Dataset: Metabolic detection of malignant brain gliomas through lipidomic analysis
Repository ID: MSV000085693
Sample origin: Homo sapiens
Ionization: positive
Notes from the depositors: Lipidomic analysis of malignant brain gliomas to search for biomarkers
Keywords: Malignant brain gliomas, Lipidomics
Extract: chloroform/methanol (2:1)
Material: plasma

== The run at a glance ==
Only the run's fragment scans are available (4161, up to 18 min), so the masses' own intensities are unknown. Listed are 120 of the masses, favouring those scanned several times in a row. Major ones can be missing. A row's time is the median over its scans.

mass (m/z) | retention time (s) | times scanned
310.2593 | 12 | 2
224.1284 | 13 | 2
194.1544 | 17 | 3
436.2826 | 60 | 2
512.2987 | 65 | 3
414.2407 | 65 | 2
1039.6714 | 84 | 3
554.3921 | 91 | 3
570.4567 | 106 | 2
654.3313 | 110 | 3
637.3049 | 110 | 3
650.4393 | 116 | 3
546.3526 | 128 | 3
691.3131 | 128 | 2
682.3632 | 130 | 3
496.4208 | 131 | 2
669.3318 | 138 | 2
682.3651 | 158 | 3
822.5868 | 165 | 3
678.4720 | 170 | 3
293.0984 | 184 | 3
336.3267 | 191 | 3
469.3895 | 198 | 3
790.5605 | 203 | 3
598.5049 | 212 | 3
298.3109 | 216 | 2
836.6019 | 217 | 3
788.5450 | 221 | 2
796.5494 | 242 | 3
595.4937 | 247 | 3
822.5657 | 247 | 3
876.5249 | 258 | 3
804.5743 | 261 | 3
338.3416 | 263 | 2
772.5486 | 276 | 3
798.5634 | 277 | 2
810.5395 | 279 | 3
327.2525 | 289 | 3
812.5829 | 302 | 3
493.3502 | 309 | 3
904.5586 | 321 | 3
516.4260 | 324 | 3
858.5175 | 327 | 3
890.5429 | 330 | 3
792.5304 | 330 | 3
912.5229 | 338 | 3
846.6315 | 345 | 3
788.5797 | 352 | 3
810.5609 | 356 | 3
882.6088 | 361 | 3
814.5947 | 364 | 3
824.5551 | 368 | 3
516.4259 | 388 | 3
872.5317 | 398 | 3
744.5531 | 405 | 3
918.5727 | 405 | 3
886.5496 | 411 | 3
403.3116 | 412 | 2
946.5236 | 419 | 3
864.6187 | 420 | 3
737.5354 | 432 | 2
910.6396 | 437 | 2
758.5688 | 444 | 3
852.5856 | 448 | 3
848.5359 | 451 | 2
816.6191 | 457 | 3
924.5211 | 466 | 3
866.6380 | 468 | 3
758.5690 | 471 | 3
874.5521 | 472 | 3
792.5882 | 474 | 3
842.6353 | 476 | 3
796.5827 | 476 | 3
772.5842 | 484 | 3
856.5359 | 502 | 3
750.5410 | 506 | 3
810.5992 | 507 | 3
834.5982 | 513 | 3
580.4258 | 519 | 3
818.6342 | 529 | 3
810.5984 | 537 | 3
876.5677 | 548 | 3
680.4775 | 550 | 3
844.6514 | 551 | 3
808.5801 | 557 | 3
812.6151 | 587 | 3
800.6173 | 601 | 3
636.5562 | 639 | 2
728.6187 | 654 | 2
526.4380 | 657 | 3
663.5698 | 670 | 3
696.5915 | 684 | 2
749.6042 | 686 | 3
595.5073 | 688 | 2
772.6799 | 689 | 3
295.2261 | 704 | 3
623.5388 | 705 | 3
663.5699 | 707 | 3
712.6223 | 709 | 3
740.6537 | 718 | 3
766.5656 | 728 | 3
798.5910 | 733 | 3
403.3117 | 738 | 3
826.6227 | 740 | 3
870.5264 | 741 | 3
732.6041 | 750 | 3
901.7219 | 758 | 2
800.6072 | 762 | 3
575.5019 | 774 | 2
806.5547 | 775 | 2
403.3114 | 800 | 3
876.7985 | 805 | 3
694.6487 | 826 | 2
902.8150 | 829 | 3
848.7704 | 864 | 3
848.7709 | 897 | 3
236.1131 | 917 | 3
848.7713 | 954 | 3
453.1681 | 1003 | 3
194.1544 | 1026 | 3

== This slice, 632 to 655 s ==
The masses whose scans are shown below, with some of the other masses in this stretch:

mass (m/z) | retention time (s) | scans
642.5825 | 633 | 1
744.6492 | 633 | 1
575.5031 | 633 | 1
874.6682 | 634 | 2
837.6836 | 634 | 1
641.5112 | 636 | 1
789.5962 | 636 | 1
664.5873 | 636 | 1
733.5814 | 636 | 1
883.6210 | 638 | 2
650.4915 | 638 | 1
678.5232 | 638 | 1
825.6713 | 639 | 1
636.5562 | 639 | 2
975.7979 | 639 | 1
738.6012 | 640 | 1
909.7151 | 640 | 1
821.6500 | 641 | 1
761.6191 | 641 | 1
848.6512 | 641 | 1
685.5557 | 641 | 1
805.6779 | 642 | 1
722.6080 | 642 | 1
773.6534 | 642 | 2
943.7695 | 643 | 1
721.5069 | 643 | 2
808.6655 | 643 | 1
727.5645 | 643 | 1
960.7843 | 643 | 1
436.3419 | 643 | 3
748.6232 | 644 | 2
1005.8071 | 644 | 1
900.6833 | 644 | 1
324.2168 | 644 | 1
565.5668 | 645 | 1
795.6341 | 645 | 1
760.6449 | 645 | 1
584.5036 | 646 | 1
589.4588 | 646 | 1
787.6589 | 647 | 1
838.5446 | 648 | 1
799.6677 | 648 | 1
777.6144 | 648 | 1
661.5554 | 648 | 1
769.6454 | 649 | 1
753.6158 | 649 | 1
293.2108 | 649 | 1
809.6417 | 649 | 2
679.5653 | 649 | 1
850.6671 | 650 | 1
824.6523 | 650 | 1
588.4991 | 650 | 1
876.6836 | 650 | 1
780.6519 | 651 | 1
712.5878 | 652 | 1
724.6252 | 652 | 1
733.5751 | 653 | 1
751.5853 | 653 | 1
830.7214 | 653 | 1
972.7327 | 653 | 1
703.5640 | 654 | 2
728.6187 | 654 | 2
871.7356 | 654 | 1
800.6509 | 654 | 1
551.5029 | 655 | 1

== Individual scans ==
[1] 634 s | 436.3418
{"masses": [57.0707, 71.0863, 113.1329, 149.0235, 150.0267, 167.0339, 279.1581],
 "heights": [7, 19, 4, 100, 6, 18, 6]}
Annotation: Likely formula C26H42O4 ([M+NH4]+, ion C26H46NO4+). Confidence 0.92. Class: Benzene and substituted derivatives.
Assigned peaks: 279.1581 = C16H23O4+; 167.0339 = C8H7O4+; 149.0235 = C8H5O3+; 113.1329 = C8H17+; 71.0863 = C5H11+; 57.0707 = C4H9+
Candidates for C26H42O4 [M+NH4]+, with the chance of each: 0.11 Dinonyl phthalate, CCCCCCCCCOC(=O)c1ccccc1C(=O)OCCCCCCCCC; 0.05 Octyl decyl phthalate, CCCCCCCCCCOC(=O)c1ccccc1C(=O)OCCCCCCCC; 0.04 1-O-heptyl 2-O-undecyl benzene-1,2-dicarboxylate, CCCCCCCCCCCOC(=O)c1ccccc1C(=O)OCCCCCCC; 0.03 bis(2-ethylheptyl) benzene-1,2-dicarboxylate, CCCCCC(CC)COC(=O)c1ccccc1C(=O)OCC(CC)CCCCC; 0.77 other

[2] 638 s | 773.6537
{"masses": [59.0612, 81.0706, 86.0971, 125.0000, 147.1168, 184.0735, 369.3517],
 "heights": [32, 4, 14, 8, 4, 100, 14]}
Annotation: [M+H]+ of SM 39:1;O2, C44H89N2O6P (rule-based lipid annotation). Only the total of carbons and double bonds is known.
Assigned peaks: 147.1168 = C11H15+; 125.0000 = C2H6O4P+; 86.0971 = C5H12N+; 81.0706 = C6H9+; 59.0612 = C2H7N2+

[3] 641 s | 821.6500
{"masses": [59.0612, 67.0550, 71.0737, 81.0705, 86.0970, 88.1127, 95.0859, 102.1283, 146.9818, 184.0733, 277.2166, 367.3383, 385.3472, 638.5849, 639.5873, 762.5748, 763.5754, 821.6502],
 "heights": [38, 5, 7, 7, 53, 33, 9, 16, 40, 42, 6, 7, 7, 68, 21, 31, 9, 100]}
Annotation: Likely formula C46H91N2O6P ([M+Na]+, ion C46H91N2NaO6P+). Confidence 0.90.
Assigned peaks: 821.6502 = precursor; 762.5748 = C43H82NNaO6P+ (C3H9N lost); 367.3383 = C27H43+; 102.1283 = C6H16N+; 95.0859 = C7H11+; 88.1127 = C5H14N+; 86.0970 = C5H12N+; 81.0705 = C6H9+; 67.0550 = C5H7+; 59.0612 = C2H7N2+

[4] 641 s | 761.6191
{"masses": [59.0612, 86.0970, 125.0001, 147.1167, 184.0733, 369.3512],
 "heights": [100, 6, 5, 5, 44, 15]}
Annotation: Fragments with one fitting formula: 86.0970 C5H12N+, 59.0612 C2H7N2+.

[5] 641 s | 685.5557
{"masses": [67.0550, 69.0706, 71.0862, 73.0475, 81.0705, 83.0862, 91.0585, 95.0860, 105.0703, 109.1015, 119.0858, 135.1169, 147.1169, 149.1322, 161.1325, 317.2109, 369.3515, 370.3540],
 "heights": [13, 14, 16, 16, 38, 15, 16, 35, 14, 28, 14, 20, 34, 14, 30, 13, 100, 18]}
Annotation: Likely formula C45H74O3 ([M+Na]+, ion C45H74NaO3+). This ion alone may not settle the call. Confidence 0.74.
Assigned peaks: 161.1325 = C12H17+; 149.1322 = C11H17+; 147.1169 = C11H15+; 135.1169 = C10H15+; 119.0858 = C9H11+; 109.1015 = C8H13+; 105.0703 = C8H9+; 95.0860 = C7H11+; 83.0862 = C6H11+; 81.0705 = C6H9+; 71.0862 = C5H11+; 69.0706 = C5H9+; 67.0550 = C5H7+

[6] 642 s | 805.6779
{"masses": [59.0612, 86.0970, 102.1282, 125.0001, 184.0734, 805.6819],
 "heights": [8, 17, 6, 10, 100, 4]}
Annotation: Ion formula probably C45H94N2O7P+. Confidence 0.68.
Assigned peaks: 805.6819 = precursor; 125.0001 = C2H6O4P+; 102.1282 = C6H16N+; 86.0970 = C5H12N+; 59.0612 = C2H7N2+

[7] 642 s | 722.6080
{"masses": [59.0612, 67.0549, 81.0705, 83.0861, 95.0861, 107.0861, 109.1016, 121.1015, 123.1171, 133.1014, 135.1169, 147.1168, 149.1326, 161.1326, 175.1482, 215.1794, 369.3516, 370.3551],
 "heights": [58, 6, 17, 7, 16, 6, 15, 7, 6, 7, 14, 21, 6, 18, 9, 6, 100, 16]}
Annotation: Likely the lipid CE 20:4;O2 (C47H76O4, [M+NH4]+). Confidence 0.88.
Assigned peaks: 369.3516 = C27H45+; 215.1794 = C16H23+; 175.1482 = C13H19+; 161.1326 = C12H17+; 149.1326 = C11H17+; 147.1168 = C11H15+; 135.1169 = C10H15+; 133.1014 = C10H13+; 123.1171 = C9H15+; 121.1015 = C9H13+; 109.1016 = C8H13+; 107.0861 = C8H11+; 95.0861 = C7H11+; 83.0861 = C6H11+; 81.0705 = C6H9+; 67.0549 = C5H7+

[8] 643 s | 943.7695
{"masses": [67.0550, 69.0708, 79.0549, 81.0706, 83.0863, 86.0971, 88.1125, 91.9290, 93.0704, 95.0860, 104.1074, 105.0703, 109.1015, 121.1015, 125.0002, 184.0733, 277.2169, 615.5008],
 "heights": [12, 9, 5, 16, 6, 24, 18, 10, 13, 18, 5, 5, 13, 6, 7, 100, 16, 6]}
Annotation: Fragments with one fitting formula: 121.1015 C9H13+, 109.1015 C8H13+, 104.1074 C5H14NO+, 95.0860 C7H11+, 93.0704 C7H9+, 88.1125 C5H14N+, 86.0971 C5H12N+, 83.0863 C6H11+, 81.0706 C6H9+, 79.0549 C6H7+, 69.0708 C5H9+, 67.0550 C5H7+.

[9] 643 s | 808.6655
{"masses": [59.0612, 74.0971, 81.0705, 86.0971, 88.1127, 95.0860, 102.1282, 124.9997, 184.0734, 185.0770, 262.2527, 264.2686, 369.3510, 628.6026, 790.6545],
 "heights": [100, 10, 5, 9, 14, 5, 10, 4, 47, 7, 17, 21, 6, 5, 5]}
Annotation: Fragments with one fitting formula: 102.1282 C6H16N+, 88.1127 C5H14N+, 86.0971 C5H12N+, 81.0705 C6H9+, 74.0971 C4H12N+, 59.0612 C2H7N2+.

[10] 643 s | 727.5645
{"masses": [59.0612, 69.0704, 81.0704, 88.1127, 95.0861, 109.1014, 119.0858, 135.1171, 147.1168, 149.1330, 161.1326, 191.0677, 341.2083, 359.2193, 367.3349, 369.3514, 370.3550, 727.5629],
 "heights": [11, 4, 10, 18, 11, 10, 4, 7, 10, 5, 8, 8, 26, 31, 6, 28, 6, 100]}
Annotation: Comes out with scan 7, and the two masses fit one molecule, C47H76O4, as [M+NH4]+ there and [M+Na]+ here. Going by this scan only: Fragments with one fitting formula: 161.1326 C12H17+, 149.1330 C11H17+, 135.1171 C10H15+, 119.0858 C9H11+, 109.1014 C8H13+, 95.0861 C7H11+, 88.1127 C5H14N+, 81.0704 C6H9+, 69.0704 C5H9+, 59.0612 C2H7N2+.

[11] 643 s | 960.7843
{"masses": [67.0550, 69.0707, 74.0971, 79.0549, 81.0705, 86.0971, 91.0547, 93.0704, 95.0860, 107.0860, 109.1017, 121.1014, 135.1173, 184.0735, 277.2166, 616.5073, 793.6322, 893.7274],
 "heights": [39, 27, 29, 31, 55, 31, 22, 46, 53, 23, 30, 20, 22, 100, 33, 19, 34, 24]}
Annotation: Fragments with one fitting formula: 135.1173 C10H15+, 121.1014 C9H13+, 109.1017 C8H13+, 107.0860 C8H11+, 95.0860 C7H11+, 93.0704 C7H9+, 91.0547 C7H7+, 86.0971 C5H12N+, 81.0705 C6H9+, 79.0549 C6H7+, 74.0971 C4H12N+, 69.0707 C5H9+, 67.0550 C5H7+.

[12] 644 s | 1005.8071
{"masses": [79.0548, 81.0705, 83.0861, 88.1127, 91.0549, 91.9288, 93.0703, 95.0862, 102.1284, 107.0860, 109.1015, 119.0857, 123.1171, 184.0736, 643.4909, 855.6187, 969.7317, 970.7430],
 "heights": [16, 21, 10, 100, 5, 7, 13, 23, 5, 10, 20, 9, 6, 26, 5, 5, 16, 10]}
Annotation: Fragments with one fitting formula: 123.1171 C9H15+, 119.0857 C9H11+, 109.1015 C8H13+, 107.0860 C8H11+, 95.0862 C7H11+, 93.0703 C7H9+, 88.1127 C5H14N+, 83.0861 C6H11+, 81.0705 C6H9+, 79.0548 C6H7+.

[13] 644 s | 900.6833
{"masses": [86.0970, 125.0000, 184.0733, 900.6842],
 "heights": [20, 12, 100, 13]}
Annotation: Ion formula C54H95NO7P+; adduct and structure open. Confidence 0.93. Class: Glycerophospholipids.
Assigned peaks: 900.6842 = precursor; 125.0000 = C2H6O4P+; 86.0970 = C5H12N+

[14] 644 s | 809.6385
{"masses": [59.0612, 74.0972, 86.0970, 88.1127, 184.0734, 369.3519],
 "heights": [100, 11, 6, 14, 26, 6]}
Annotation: Tentatively the lipid SM 40:2;O2 (C45H89N2O6P, [M+Na]+). The selected precursor is its M+2 isotope peak. Confidence 0.56.

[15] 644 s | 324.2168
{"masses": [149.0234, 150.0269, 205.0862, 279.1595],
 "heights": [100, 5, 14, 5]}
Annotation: Tentatively 2-O-(3-methylbutyl) 1-O-pentyl benzene-1,2-dicarboxylate, CCCCCOC(=O)c1ccccc1C(=O)OCCC(C)C or a related isomer (C18H26O4, [M+NH4]+). Confidence 0.51. Class: Benzene and substituted derivatives.
Assigned peaks: 279.1595 = C16H23O4+ (C2H7N lost); 149.0234 = C8H5O3+

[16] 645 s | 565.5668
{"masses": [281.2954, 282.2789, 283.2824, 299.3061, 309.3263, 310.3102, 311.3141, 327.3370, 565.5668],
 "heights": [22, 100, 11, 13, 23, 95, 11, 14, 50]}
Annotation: Likely N-[2-(hexadecanoylamino)ethyl]octadecanamide, CCCCCCCCCCCCCCCCCC(=O)NCCNC(=O)CCCCCCCCCCCCCCC or a close isomer (C36H72N2O2, [M+H]+). Confidence 0.73. Class: Fatty Acyls.
Assigned peaks: 565.5668 = precursor; 327.3370 = C20H43N2O+; 310.3102 = C20H40NO+; 309.3263 = C20H41N2+; 299.3061 = C18H39N2O+; 282.2789 = C18H36NO+; 281.2954 = C18H37N2+

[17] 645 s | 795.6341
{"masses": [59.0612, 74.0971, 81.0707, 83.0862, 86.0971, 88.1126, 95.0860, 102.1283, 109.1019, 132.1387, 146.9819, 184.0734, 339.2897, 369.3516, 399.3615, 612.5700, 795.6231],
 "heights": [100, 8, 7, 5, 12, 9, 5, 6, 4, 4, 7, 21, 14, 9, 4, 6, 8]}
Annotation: Elutes with scan 2, and together they fit one molecule, C44H89N2O6P, as [M+H]+ there and [M+Na]+ here. The ion is then C44H89N2NaO6P+.
Assigned peaks: 132.1387 = C7H18NO+; 109.1019 = C8H13+; 102.1283 = C6H16N+; 95.0860 = C7H11+; 88.1126 = C5H14N+; 86.0971 = C5H12N+; 83.0862 = C6H11+; 81.0707 = C6H9+; 74.0971 = C4H12N+; 59.0612 = C2H7N2+

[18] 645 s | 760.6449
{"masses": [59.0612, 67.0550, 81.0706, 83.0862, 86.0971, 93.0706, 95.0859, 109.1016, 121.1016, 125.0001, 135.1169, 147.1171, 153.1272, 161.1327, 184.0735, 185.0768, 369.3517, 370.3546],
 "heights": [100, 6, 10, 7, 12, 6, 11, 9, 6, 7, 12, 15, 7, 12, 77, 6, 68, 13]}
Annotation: Fragments with one fitting formula: 161.1327 C12H17+, 147.1171 C11H15+, 135.1169 C10H15+, 121.1016 C9H13+, 109.1016 C8H13+, 95.0859 C7H11+, 93.0706 C7H9+, 86.0971 C5H12N+, 83.0862 C6H11+, 81.0706 C6H9+, 67.0550 C5H7+, 59.0612 C2H7N2+.

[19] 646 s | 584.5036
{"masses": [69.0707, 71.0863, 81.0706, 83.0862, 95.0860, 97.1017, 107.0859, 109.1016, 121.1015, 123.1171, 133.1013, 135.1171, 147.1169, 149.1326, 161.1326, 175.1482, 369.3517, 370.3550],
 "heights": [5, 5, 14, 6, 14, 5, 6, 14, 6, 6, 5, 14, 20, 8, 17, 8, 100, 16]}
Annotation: Ion formula probably C38H66NO3+. Confidence 0.59.
Assigned peaks: 369.3517 = C27H45+; 175.1482 = C13H19+; 161.1326 = C12H17+; 149.1326 = C11H17+; 147.1169 = C11H15+; 135.1171 = C10H15+; 133.1013 = C10H13+; 123.1171 = C9H15+; 121.1015 = C9H13+; 109.1016 = C8H13+; 107.0859 = C8H11+; 97.1017 = C7H13+; 95.0860 = C7H11+; 83.0862 = C6H11+; 81.0706 = C6H9+; 71.0863 = C5H11+; 69.0707 = C5H9+
Candidates for C38H62O3 [M+NH4]+, with the chance of each: 0.10 CC(C)=CCCC(C)=CCOC(=O)OC1CCC2(C)C(=CCC3C2CCC2(C)C(C(C)CCCC(C)C)CCC32)C1; 0.90 other

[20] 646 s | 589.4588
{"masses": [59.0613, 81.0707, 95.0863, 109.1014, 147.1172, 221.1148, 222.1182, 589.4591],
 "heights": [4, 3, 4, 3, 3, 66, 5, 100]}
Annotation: Tentatively the lipid CE 11:2;O (C38H62O3, [M+Na]+). Confidence 0.61.
Assigned peaks: 589.4591 = precursor; 221.1148 = C11H18NaO3+; 147.1172 = C11H15+; 109.1014 = C8H13+; 95.0863 = C7H11+; 81.0707 = C6H9+

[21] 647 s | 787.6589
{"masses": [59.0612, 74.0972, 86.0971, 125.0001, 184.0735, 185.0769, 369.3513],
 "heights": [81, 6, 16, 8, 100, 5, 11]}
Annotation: Ion formula probably C45H90N2O6P+. The selected precursor is its M+2 isotope peak. Confidence 0.78.

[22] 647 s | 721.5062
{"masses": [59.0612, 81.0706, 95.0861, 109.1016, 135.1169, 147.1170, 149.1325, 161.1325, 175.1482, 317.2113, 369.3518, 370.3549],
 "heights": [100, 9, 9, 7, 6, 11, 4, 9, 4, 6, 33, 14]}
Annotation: Fragments with one fitting formula: 147.1170 C11H15+, 135.1169 C10H15+, 109.1016 C8H13+, 95.0861 C7H11+, 81.0706 C6H9+, 59.0612 C2H7N2+.

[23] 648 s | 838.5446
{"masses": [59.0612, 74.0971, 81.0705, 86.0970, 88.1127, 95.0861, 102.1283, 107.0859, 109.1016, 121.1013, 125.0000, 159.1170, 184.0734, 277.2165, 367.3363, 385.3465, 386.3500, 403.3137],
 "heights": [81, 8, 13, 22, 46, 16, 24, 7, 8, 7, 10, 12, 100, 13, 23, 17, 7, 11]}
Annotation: Fragments with one fitting formula: 159.1170 C12H15+, 121.1013 C9H13+, 109.1016 C8H13+, 107.0859 C8H11+, 102.1283 C6H16N+, 95.0861 C7H11+, 88.1127 C5H14N+, 86.0970 C5H12N+, 81.0705 C6H9+, 74.0971 C4H12N+, 59.0612 C2H7N2+.

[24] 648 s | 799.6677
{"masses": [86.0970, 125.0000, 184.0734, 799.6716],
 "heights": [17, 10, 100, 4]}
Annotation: SM 41:2;O2, C46H91N2O6P, [M+H]+; sphingomyelin by its class-specific fragments.
Assigned peaks: 799.6716 = precursor; 125.0000 = C2H6O4P+; 86.0970 = C5H12N+

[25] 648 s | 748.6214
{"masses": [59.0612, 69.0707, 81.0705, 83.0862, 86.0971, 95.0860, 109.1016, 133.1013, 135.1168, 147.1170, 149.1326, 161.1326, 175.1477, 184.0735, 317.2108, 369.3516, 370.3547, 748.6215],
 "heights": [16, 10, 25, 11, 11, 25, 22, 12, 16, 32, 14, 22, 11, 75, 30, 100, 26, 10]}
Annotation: [M+H]+ of PC O-34:0, C42H86NO7P (rule-based lipid annotation). Sum composition; the individual chains are not resolved.
Assigned peaks: 748.6215 = precursor; 369.3516 = C27H45+; 317.2108 = C20H29O3+; 175.1477 = C13H19+; 161.1326 = C12H17+; 149.1326 = C11H17+; 147.1170 = C11H15+; 135.1168 = C10H15+; 133.1013 = C10H13+; 109.1016 = C8H13+; 95.0860 = C7H11+; 86.0971 = C5H12N+; 83.0862 = C6H11+; 81.0705 = C6H9+; 69.0707 = C5H9+

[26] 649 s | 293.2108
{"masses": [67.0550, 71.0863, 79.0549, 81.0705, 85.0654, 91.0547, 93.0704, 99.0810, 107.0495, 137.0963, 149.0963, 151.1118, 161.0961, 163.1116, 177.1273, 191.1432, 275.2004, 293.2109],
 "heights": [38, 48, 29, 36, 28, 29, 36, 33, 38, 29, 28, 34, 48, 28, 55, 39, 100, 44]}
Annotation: Ion formula C18H29O3+; adduct and structure open. Confidence 1.00.
Assigned peaks: 293.2109 = precursor; 275.2004 = C18H27O2+ (H2O lost); 191.1432 = C13H19O+; 177.1273 = C12H17O+; 163.1116 = C11H15O+; 161.0961 = C11H13O+; 151.1118 = C10H15O+; 149.0963 = C10H13O+; 137.0963 = C9H13O+; 107.0495 = C7H7O+; 99.0810 = C6H11O+; 93.0704 = C7H9+; 91.0547 = C7H7+; 85.0654 = C5H9O+; 81.0705 = C6H9+; 79.0549 = C6H7+; 71.0863 = C5H11+; 67.0550 = C5H7+

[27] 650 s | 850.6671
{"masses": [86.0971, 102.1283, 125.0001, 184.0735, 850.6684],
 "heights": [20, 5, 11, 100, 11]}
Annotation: Lipid: PC O-42:5 (C50H92NO7P, [M+H]+). Sum composition; the individual chains are not resolved.
Assigned peaks: 850.6684 = precursor; 125.0001 = C2H6O4P+; 102.1283 = C6H16N+; 86.0971 = C5H12N+

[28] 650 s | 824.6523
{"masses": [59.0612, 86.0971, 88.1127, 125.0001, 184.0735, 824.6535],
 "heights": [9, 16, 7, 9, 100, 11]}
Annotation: Lipid: PC O-40:4 (C48H90NO7P, [M+H]+).
Assigned peaks: 824.6535 = precursor; 125.0001 = C2H6O4P+; 88.1127 = C5H14N+; 86.0971 = C5H12N+

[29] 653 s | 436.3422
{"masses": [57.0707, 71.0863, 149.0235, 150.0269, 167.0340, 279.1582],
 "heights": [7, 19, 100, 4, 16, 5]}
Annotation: Likely formula C26H42O4 ([M+NH4]+, ion C26H46NO4+). Confidence 0.93. Class: Benzene and substituted derivatives.
Assigned peaks: 279.1582 = C16H23O4+; 167.0340 = C8H7O4+; 149.0235 = C8H5O3+; 71.0863 = C5H11+; 57.0707 = C4H9+
Candidates for C26H42O4 [M+NH4]+, with the chance of each: 0.11 Dinonyl phthalate, CCCCCCCCCOC(=O)c1ccccc1C(=O)OCCCCCCCCC; 0.05 Octyl decyl phthalate, CCCCCCCCCCOC(=O)c1ccccc1C(=O)OCCCCCCCC; 0.04 1-O-heptyl 2-O-undecyl benzene-1,2-dicarboxylate, CCCCCCCCCCCOC(=O)c1ccccc1C(=O)OCCCCCCC; 0.03 bis(2-ethylheptyl) benzene-1,2-dicarboxylate, CCCCCC(CC)COC(=O)c1ccccc1C(=O)OCC(CC)CCCCC; 0.77 other

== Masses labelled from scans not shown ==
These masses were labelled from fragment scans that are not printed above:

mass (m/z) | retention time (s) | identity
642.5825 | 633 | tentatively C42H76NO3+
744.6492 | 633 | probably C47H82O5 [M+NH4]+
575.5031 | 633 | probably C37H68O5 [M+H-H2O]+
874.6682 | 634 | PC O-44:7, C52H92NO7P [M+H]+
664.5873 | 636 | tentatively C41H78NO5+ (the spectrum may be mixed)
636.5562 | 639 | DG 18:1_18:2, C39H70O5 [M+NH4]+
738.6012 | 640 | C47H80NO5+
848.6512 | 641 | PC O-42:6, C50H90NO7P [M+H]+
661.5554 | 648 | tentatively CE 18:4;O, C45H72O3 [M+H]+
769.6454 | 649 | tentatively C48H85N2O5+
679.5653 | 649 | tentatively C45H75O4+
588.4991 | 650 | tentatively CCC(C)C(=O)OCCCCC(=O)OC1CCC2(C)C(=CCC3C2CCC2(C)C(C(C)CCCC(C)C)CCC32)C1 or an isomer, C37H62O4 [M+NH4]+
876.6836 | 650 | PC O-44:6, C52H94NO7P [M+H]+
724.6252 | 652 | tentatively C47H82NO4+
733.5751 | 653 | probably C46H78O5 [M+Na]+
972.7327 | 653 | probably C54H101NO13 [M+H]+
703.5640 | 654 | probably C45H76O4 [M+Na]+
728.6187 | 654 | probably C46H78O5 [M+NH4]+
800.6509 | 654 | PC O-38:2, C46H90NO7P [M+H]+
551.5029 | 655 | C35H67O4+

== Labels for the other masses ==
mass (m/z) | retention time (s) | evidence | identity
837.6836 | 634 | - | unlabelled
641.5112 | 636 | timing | probably [M+Na]+ of the molecule that gives 636.5562 (DG 18:1_18:2)
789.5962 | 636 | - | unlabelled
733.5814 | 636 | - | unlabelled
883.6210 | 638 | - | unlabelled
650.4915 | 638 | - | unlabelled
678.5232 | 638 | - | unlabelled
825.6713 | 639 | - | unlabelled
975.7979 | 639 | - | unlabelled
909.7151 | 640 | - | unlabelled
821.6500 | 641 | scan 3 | probably C46H91N2O6P [M+Na]+
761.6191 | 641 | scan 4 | unlabelled
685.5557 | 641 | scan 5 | probably C45H74O3 [M+Na]+
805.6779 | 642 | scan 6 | tentatively C45H94N2O7P+
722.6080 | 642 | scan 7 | likely CE 20:4;O2, C47H76O4 [M+NH4]+
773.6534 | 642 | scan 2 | SM 39:1;O2, C44H89N2O6P [M+H]+
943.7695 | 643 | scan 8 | unlabelled
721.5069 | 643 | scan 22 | unlabelled
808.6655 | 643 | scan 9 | unlabelled
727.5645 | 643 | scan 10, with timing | probably [M+Na]+ of the molecule that gives 722.6080 (likely CE 20:4;O2)
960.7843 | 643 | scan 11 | unlabelled
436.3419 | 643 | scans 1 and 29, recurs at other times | probably C26H42O4 [M+NH4]+ (perhaps background, or a peak's tail)
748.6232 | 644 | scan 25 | PC O-34:0, C42H86NO7P [M+H]+
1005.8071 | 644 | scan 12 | unlabelled
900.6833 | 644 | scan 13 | C54H95NO7P+
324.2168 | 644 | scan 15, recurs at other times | tentatively 2-O-(3-methylbutyl) 1-O-pentyl benzene-1,2-dicarboxylate or an isomer, C18H26O4 [M+NH4]+, usually a lab contaminant (perhaps background, or a peak's tail)
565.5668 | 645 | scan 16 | likely N-[2-(hexadecanoylamino)ethyl]octadecanamide or an isomer, C36H72N2O2 [M+H]+, usually a lab contaminant
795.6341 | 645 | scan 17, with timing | probably [M+Na]+ of the molecule that gives 773.6534 (SM 39:1;O2)
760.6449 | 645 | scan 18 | unlabelled
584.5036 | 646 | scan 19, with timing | probably [M+NH4]+ of the molecule that gives 589.4588 (tentatively CE 11:2;O)
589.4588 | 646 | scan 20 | tentatively CE 11:2;O, C38H62O3 [M+Na]+
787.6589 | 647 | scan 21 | perhaps an isotope peak of C45H90N2O6P+
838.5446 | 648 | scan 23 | unlabelled
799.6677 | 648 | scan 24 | SM 41:2;O2, C46H91N2O6P [M+H]+
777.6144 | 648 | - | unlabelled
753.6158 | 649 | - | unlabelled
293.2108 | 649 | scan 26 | C18H29O3+
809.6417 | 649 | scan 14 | perhaps an isotope peak of C45H89N2NaO6P+
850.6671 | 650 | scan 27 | PC O-42:5, C50H92NO7P [M+H]+
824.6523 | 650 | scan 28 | PC O-40:4, C48H90NO7P [M+H]+
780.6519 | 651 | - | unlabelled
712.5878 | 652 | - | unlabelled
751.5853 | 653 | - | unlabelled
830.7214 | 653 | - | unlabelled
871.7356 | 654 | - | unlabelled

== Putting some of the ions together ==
- At 639 s, 2 masses probably come from one molecule, DG 18:1_18:2 (C39H70O5): 636.5562 [M+NH4]+ and 641.5112 [M+Na]+.
- At 642 s, 2 masses probably come from one molecule, likely CE 20:4;O2 (C47H76O4): 722.6080 [M+NH4]+ and 727.5645 [M+Na]+.
- At 642 s, 2 masses probably come from one molecule, SM 39:1;O2 (C44H89N2O6P): 773.6534 [M+H]+ and 795.6341 [M+Na]+.
- At 646 s, 2 masses probably come from one molecule, tentatively CE 11:2;O (C38H62O3): 589.4588 [M+Na]+ and 584.5036 [M+NH4]+.